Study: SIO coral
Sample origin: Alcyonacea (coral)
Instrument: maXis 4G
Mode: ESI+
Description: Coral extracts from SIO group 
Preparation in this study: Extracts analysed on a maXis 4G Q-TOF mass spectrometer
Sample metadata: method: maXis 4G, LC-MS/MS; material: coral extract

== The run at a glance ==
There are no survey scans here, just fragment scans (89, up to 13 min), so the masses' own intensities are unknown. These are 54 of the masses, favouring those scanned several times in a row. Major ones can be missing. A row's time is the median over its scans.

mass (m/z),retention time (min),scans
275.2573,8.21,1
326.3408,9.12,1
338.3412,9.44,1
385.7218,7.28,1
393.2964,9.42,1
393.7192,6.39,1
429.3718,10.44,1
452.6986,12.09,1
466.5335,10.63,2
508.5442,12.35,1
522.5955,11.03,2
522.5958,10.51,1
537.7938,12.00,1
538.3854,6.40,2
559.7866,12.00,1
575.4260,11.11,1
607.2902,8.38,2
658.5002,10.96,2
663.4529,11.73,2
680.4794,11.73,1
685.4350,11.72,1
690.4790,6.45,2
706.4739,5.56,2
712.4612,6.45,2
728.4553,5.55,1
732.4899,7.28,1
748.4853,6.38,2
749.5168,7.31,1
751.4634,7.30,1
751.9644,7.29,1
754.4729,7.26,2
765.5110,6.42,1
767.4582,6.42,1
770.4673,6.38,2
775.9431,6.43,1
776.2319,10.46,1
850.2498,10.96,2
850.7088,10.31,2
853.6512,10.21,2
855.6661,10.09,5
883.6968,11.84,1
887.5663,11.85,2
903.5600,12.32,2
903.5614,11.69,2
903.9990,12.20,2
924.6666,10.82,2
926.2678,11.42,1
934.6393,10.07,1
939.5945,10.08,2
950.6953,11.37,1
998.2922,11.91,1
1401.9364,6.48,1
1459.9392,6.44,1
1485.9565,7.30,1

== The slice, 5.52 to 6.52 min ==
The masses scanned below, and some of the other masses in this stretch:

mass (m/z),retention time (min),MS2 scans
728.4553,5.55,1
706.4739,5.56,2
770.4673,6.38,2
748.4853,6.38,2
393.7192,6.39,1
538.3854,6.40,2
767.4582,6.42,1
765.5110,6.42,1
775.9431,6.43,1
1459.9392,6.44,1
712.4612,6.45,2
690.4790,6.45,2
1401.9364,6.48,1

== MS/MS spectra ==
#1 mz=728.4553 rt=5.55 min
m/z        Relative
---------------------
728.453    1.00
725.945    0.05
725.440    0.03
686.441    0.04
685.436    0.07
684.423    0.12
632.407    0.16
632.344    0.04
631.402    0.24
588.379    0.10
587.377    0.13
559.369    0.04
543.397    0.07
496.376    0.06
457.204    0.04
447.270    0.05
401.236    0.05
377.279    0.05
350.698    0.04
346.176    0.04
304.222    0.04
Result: Tentatively Microcolin D, CCCCC(C)CC(C)C(=O)N(C)C(CC(C)C)C(=O)NC(C(=O)N(C)C(C(=O)N1CC(O)CC1C(=O)N1C(=O)C=CC1C)C(C)C)C(C)O or a related isomer (C37H63N5O8, [M+Na]+). Confidence 0.53. Class: Peptidomimetics. Another ion of the same compound would help confirm this.
Peaks:
- 304.222 = C14H30N3O4+
- 401.236 = C16H34N4NaO6+
- 457.204 = C21H30N4NaO6+
- 588.379 = C36H50N3O4+
- 632.407 = C32H57N4NaO7+•
- 686.441 = C35H61N5NaO7+ loss of C2H2O
- 728.453 = precursor

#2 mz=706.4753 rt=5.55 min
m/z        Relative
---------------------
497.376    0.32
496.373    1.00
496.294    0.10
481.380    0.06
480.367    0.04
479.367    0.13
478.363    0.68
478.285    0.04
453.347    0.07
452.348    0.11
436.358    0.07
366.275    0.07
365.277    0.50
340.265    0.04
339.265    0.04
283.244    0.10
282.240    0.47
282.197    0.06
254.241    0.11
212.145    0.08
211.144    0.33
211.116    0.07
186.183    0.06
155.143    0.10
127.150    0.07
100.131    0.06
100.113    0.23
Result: Elutes with scan 1, and together they fit one molecule, C37H63N5O8, as [M+Na]+ there and [M+H]+ here. Tentatively Microcolin D, CCCCC(C)CC(C)C(=O)N(C)C(CC(C)C)C(=O)NC(C(=O)N(C)C(C(=O)N1CC(O)CC1C(=O)N1C(=O)C=CC1C)C(C)C)C(C)O or a related isomer (C37H63N5O8, [M+H]+). Confidence 0.59.
Peaks:
- 100.113 = C6H14N+
- 155.143 = C10H19O+
- 211.116 = C8H19O6+
- 211.144 = C11H19N2O2+
- 282.197 = C18H24N3+
- 436.358 = C30H46NO+
- 452.348 = C25H46N3O4+
- 453.347 = C29H45N2O2+
- 478.285 = C20H40N5O8+
- 478.363 = C27H48N3O4+
- 496.373 = C27H50N3O5+

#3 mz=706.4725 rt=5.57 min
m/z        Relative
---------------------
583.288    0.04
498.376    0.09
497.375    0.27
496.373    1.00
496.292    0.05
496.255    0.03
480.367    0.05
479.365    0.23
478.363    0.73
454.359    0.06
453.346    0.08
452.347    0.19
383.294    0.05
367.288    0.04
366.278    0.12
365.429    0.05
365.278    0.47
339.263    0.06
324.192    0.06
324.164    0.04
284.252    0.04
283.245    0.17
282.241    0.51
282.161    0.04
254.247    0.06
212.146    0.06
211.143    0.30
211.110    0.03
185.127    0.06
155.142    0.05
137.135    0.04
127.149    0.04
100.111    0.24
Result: Comes out with scan 1, and together they fit one molecule, C37H63N5O8, as [M+Na]+ there and [M+H]+ here. Tentatively Microcolin D, CCCCC(C)CC(C)C(=O)N(C)C(CC(C)C)C(=O)NC(C(=O)N(C)C(C(=O)N1CC(O)CC1C(=O)N1C(=O)C=CC1C)C(C)C)C(C)O or a related isomer (C37H63N5O8, [M+H]+). Confidence 0.58.
Peaks:
- 100.111 = C6H14N+
- 155.142 = C10H19O+
- 211.143 = C11H19N2O2+
- 254.247 = C16H32NO+
- 282.241 = C17H32NO2+
- 339.263 = C19H35N2O3+
- 365.278 = C21H37N2O3+
- 366.278 = C25H36NO+
- 383.294 = C26H39O2+
- 452.347 = C25H46N3O4+
- 453.346 = C29H45N2O2+
- 454.359 = C20H48N5O6+
- 478.363 = C27H48N3O4+
- 496.292 = C26H42NO8+
- 496.373 = C27H50N3O5+

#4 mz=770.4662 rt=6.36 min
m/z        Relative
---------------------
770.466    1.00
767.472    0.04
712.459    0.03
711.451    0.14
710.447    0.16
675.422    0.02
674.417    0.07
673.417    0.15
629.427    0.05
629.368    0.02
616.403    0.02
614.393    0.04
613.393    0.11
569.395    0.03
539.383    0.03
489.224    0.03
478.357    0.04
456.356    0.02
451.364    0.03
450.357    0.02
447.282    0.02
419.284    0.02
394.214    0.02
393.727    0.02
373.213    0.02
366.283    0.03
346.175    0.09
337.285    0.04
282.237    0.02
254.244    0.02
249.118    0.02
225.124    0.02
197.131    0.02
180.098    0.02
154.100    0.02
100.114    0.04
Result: Likely formula C39H65N5O9 ([M+Na]+, ion C39H65N5NaO9+). Confidence 0.87. Class: Peptidomimetics. Another ion of the same compound would help confirm this.
Peaks:
- 180.098 = C8H15NNaO2+
- 225.124 = C14H18NaO+
- 249.118 = C8H17N4O5+
- 478.357 = C22H48N5O6+
- 489.224 = C25H33N2O8+
- 673.417 = C36H57N4O8+ loss of C3H8NNaO
- 770.466 = precursor

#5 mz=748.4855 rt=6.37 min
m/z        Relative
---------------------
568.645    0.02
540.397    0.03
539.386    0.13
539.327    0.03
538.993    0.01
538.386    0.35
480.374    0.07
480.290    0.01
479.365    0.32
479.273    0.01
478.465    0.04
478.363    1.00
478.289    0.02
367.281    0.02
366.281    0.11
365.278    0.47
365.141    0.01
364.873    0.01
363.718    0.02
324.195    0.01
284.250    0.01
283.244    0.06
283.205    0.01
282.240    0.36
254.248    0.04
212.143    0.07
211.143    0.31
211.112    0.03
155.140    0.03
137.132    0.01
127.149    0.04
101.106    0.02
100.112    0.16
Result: Elutes with scan 4, and together they fit one molecule, C39H65N5O9, as [M+Na]+ there and [M+H]+ here. So this ion is probably C39H66N5O9+.
Peaks:
- 100.112 = C6H14N+
- 211.143 = C11H19N2O2+
- 212.143 = C15H18N+
- 365.278 = C21H37N2O3+
- 478.363 = C27H48N3O4+
- 480.374 = C22H50N5O6+
Possible structures for C39H65N5O9 [M+H]+ (probability):
- Microcolin A, CCCCC(C)CC(C)C(=O)N(C)C(CC(C)C)C(=O)NC(C(=O)N(C)C(C(=O)N1CC(O)CC1C(=O)N1C(=O)C=CC1C)C(C)C)C(C)OC(C)=O: 45%
- not listed: 55%

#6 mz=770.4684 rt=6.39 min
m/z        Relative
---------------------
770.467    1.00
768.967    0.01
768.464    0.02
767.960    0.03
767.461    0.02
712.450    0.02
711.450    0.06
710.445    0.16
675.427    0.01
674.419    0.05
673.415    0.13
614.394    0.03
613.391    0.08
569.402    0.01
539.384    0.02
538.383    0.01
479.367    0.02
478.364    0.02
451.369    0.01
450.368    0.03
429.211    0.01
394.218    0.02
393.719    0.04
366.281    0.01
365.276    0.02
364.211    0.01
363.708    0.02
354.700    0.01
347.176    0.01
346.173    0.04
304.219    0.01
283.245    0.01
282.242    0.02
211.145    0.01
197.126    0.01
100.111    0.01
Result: Tentatively Microcolin A, CCCCC(C)CC(C)C(=O)N(C)C(CC(C)C)C(=O)NC(C(=O)N(C)C(C(=O)N1CC(O)CC1C(=O)N1C(=O)C=CC1C)C(C)C)C(C)OC(C)=O or a related isomer (C39H65N5O9, [M+Na]+). Confidence 0.51.
Peaks:
- 100.111 = C6H14N+
- 197.126 = C8H18N2NaO2+
- 282.242 = C17H32NO2+
- 366.281 = C17H37N5NaO2+
- 710.445 = C37H61N5NaO7+ loss of C2H4O2
Possible structures for C39H65N5O9 [M+Na]+ (probability):
- Microcolin A, CCCCC(C)CC(C)C(=O)N(C)C(CC(C)C)C(=O)NC(C(=O)N(C)C(C(=O)N1CC(O)CC1C(=O)N1C(=O)C=CC1C)C(C)C)C(C)OC(C)=O: 25%
- not listed: 75%

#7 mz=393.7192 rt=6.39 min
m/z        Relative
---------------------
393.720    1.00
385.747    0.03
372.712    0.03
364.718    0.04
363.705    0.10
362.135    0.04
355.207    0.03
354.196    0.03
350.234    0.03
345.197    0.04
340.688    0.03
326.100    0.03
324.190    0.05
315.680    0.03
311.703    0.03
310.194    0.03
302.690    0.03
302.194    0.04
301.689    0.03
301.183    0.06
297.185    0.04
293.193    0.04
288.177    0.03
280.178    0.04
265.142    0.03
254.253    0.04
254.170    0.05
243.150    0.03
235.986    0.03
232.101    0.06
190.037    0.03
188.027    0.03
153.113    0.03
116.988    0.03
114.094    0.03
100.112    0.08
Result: By mass alone: 153.113 C7H13N4+, 100.112 C6H14N+.

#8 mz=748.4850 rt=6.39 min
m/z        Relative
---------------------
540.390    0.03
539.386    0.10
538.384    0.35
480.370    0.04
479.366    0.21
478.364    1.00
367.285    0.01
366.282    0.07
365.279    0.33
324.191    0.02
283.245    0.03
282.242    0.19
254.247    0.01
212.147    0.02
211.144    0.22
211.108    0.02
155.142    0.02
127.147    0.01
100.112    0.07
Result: Elutes with scan 6, and the two masses fit one molecule, C39H65N5O9, as [M+Na]+ there and [M+H]+ here. So this ion is probably C39H66N5O9+.
Peaks:
- 100.112 = C6H14N+
- 211.144 = C11H19N2O2+
- 282.242 = C17H32NO2+
- 365.279 = C21H37N2O3+
- 538.384 = C29H52N3O6+
Possible structures for C39H65N5O9 [M+H]+ (probability):
- Microcolin A, CCCCC(C)CC(C)C(=O)N(C)C(CC(C)C)C(=O)NC(C(=O)N(C)C(C(=O)N1CC(O)CC1C(=O)N1C(=O)C=CC1C)C(C)C)C(C)OC(C)=O: 45%
- not listed: 55%

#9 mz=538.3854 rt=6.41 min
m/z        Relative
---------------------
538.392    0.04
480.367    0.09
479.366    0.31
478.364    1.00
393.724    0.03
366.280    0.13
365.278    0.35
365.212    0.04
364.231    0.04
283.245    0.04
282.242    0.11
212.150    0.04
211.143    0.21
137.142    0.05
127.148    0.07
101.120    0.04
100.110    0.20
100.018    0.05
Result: Mass differences fit C2H4O2 to 478.364. By mass alone: 127.148 C9H19+.

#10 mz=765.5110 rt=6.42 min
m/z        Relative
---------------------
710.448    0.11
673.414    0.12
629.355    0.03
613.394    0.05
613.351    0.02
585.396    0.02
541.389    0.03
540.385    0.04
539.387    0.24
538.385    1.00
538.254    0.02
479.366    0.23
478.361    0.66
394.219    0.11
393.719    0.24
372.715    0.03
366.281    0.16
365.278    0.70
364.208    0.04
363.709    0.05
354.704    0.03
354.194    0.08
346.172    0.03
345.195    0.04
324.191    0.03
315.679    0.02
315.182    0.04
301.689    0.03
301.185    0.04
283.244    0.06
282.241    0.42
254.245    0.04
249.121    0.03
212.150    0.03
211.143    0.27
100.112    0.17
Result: Elutes with scan 6, and the two masses fit one molecule, C39H65N5O9, as [M+Na]+ there and [M+NH4]+ here. That would make the ion C39H69N6O9+.
Peaks:
- 100.112 = C6H14N+
- 211.143 = C11H19N2O2+
- 282.241 = C17H32NO2+
- 345.195 = C23H25N2O+
- 354.194 = C24H24N3+
- 365.278 = C21H37N2O3+
- 673.414 = C36H57N4O8+
Possible structures for C39H65N5O9 [M+NH4]+ (probability):
- Microcolin A, CCCCC(C)CC(C)C(=O)N(C)C(CC(C)C)C(=O)NC(C(=O)N(C)C(C(=O)N1CC(O)CC1C(=O)N1C(=O)C=CC1C)C(C)C)C(C)OC(C)=O: 39%
- CCCCC(C)CC(C)C(=O)N(C)C(CC(C)C)C(=O)NC(=O)C(C(C)OC(C)=O)N(C)C(C(=O)N1CC(O)CC1C(=O)N1C(=O)C=CC1C)C(C)C: 8%
- not listed: 53%

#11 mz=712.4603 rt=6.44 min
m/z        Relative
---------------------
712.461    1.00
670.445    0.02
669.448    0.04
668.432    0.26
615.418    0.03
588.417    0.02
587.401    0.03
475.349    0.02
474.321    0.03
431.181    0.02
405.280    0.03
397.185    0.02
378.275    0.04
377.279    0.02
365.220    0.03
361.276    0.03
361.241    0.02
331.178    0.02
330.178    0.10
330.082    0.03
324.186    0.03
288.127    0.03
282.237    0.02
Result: Best ion formula, uncertain: C37H63N5NaO7+. Confidence 0.78.
Peaks:
- 288.127 = C8H19N5NaO5+
- 324.186 = C11H26N5O6+
- 361.241 = C14H34N4NaO5+
- 361.276 = C26H35N+•
- 405.280 = C20H38N4NaO3+
- 431.181 = C22H27N2O7+
- 712.461 = precursor
Possible structures for C37H63N5O7 [M+Na]+ (probability):
- Desacetylmicrocolin B, CCCCC(C)CC(C)C(=O)N(C)C(CC(C)C)C(=O)NC(C(=O)N(C)C(C(=O)N1CCCC1C(=O)N1C(=O)C=CC1C)C(C)C)C(C)O: 30%
- CCCCC(C)CC(C)C(=O)N(C)C(CC(C)C)C(=O)NC(C(=O)N(C)C(C(=O)N1C=CCC1C(=O)N1C(=O)CCC1C)C(C)C)C(C)O (in silico): 3%
- not listed: 67%

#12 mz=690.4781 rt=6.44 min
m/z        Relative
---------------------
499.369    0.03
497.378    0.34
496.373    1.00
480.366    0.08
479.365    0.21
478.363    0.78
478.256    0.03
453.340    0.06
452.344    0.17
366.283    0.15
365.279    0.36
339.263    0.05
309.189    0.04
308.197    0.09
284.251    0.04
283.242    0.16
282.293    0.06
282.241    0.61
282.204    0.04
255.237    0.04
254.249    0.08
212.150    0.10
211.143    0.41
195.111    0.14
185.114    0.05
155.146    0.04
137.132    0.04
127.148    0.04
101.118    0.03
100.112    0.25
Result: Tentatively Desacetylmicrocolin B, CCCCC(C)CC(C)C(=O)N(C)C(CC(C)C)C(=O)NC(C(=O)N(C)C(C(=O)N1CCCC1C(=O)N1C(=O)C=CC1C)C(C)C)C(C)O or a related isomer (C37H63N5O7, [M+H]+). Confidence 0.50.
Peaks:
- 100.112 = C6H14N+
- 127.148 = C9H19+
- 195.111 = C8H13N5O+•
- 211.143 = C11H19N2O2+
- 212.150 = C9H18N5O+
- 308.197 = C16H26N3O3+
- 339.263 = C19H35N2O3+
- 365.279 = C21H37N2O3+
- 452.344 = C20H46N5O6+
- 453.340 = C24H45N4O4+
- 478.363 = C27H48N3O4+
- 496.373 = C27H50N3O5+
Possible structures for C37H63N5O7 [M+H]+ (probability):
- Desacetylmicrocolin B, CCCCC(C)CC(C)C(=O)N(C)C(CC(C)C)C(=O)NC(C(=O)N(C)C(C(=O)N1CCCC1C(=O)N1C(=O)C=CC1C)C(C)C)C(C)O: 26%
- not listed: 74%

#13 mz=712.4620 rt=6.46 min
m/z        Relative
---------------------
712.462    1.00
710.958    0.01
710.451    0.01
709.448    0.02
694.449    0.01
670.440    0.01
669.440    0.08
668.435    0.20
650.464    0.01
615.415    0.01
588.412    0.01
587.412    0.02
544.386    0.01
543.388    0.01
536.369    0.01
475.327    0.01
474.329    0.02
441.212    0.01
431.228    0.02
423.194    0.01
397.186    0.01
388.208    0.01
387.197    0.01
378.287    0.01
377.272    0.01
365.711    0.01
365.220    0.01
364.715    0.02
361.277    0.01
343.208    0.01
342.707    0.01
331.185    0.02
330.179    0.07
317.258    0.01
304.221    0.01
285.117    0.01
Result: Appears at about the same time as scan 12, and together they fit one molecule, C37H63N5O7, as [M+H]+ there and [M+Na]+ here. That would make the ion C37H63N5NaO7+.

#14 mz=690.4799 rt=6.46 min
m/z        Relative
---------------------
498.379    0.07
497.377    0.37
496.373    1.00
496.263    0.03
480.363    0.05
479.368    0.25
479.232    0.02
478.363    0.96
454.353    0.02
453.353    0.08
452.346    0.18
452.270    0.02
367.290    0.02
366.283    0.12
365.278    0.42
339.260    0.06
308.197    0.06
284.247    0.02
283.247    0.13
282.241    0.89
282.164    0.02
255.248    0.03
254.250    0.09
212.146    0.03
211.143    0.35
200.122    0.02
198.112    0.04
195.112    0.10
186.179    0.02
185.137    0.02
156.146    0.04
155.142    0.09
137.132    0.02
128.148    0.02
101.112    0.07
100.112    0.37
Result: Tentatively Desacetylmicrocolin B, CCCCC(C)CC(C)C(=O)N(C)C(CC(C)C)C(=O)NC(C(=O)N(C)C(C(=O)N1CCCC1C(=O)N1C(=O)C=CC1C)C(C)C)C(C)O or a related isomer (C37H63N5O7, [M+H]+). Confidence 0.50.
Peaks:
- 100.112 = C6H14N+
- 155.142 = C10H19O+
- 195.112 = C10H15N2O2+
- 198.112 = C10H16NO3+
- 211.143 = C11H19N2O2+
- 283.247 = C15H31N4O+
- 308.197 = C16H26N3O3+
- 339.260 = C14H35N4O5+
- 365.278 = C21H37N2O3+
- 452.346 = C25H46N3O4+
- 453.353 = C22H49N2O7+
- 478.363 = C27H48N3O4+
- 496.373 = C27H50N3O5+
Possible structures for C37H63N5O7 [M+H]+ (probability):
- Desacetylmicrocolin B, CCCCC(C)CC(C)C(=O)N(C)C(CC(C)C)C(=O)NC(C(=O)N(C)C(C(=O)N1CCCC1C(=O)N1C(=O)C=CC1C)C(C)C)C(C)O: 26%
- not listed: 74%

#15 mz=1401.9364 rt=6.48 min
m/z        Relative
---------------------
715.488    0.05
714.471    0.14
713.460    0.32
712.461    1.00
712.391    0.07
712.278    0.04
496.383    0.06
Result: Appears at about the same time as scan 12, and the two masses fit one molecule, C37H63N5O7, as [M+H]+ there and [2M+Na]+ here. The ion is then C74H126N10NaO14+.

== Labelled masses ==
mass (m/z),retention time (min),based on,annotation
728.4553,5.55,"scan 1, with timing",probably [M+Na]+ of the molecule that gives 706.4739 (tentatively Microcolin D or an isomer)
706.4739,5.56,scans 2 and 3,"tentatively Microcolin D or an isomer, C37H63N5O8 [M+H]+"
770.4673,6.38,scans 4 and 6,"tentatively Microcolin A or an isomer, C39H65N5O9 [M+Na]+"
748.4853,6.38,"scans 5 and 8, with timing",probably [M+H]+ of the molecule that gives 770.4673 (tentatively Microcolin A or an isomer)
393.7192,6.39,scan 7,not assigned
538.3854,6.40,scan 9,not assigned
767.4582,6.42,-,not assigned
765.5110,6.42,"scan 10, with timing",probably [M+NH4]+ of the molecule that gives 770.4673 (tentatively Microcolin A or an isomer)
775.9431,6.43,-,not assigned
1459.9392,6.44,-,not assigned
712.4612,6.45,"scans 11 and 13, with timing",probably [M+Na]+ of the molecule that gives 690.4790 (tentatively Desacetylmicrocolin B or an isomer)
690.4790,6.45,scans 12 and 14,"tentatively Desacetylmicrocolin B or an isomer, C37H63N5O7 [M+H]+"
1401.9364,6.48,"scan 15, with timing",probably [2M+Na]+ of the molecule that gives 690.4790 (tentatively Desacetylmicrocolin B or an isomer)

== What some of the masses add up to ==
- At 5.56 min, 2 masses probably come from one molecule, tentatively Microcolin D or an isomer (C37H63N5O8): 706.4739 [M+H]+ and 728.4553 [M+Na]+.
- At 6.38 min, 3 masses probably come from one molecule, tentatively Microcolin A or an isomer (C39H65N5O9): 770.4673 [M+Na]+, 748.4853 [M+H]+ and 765.5110 [M+NH4]+.
- At 6.45 min, 3 masses probably come from one molecule, tentatively Desacetylmicrocolin B or an isomer (C37H63N5O7): 690.4790 [M+H]+, 712.4612 [M+Na]+ and 1401.9364 [2M+Na]+.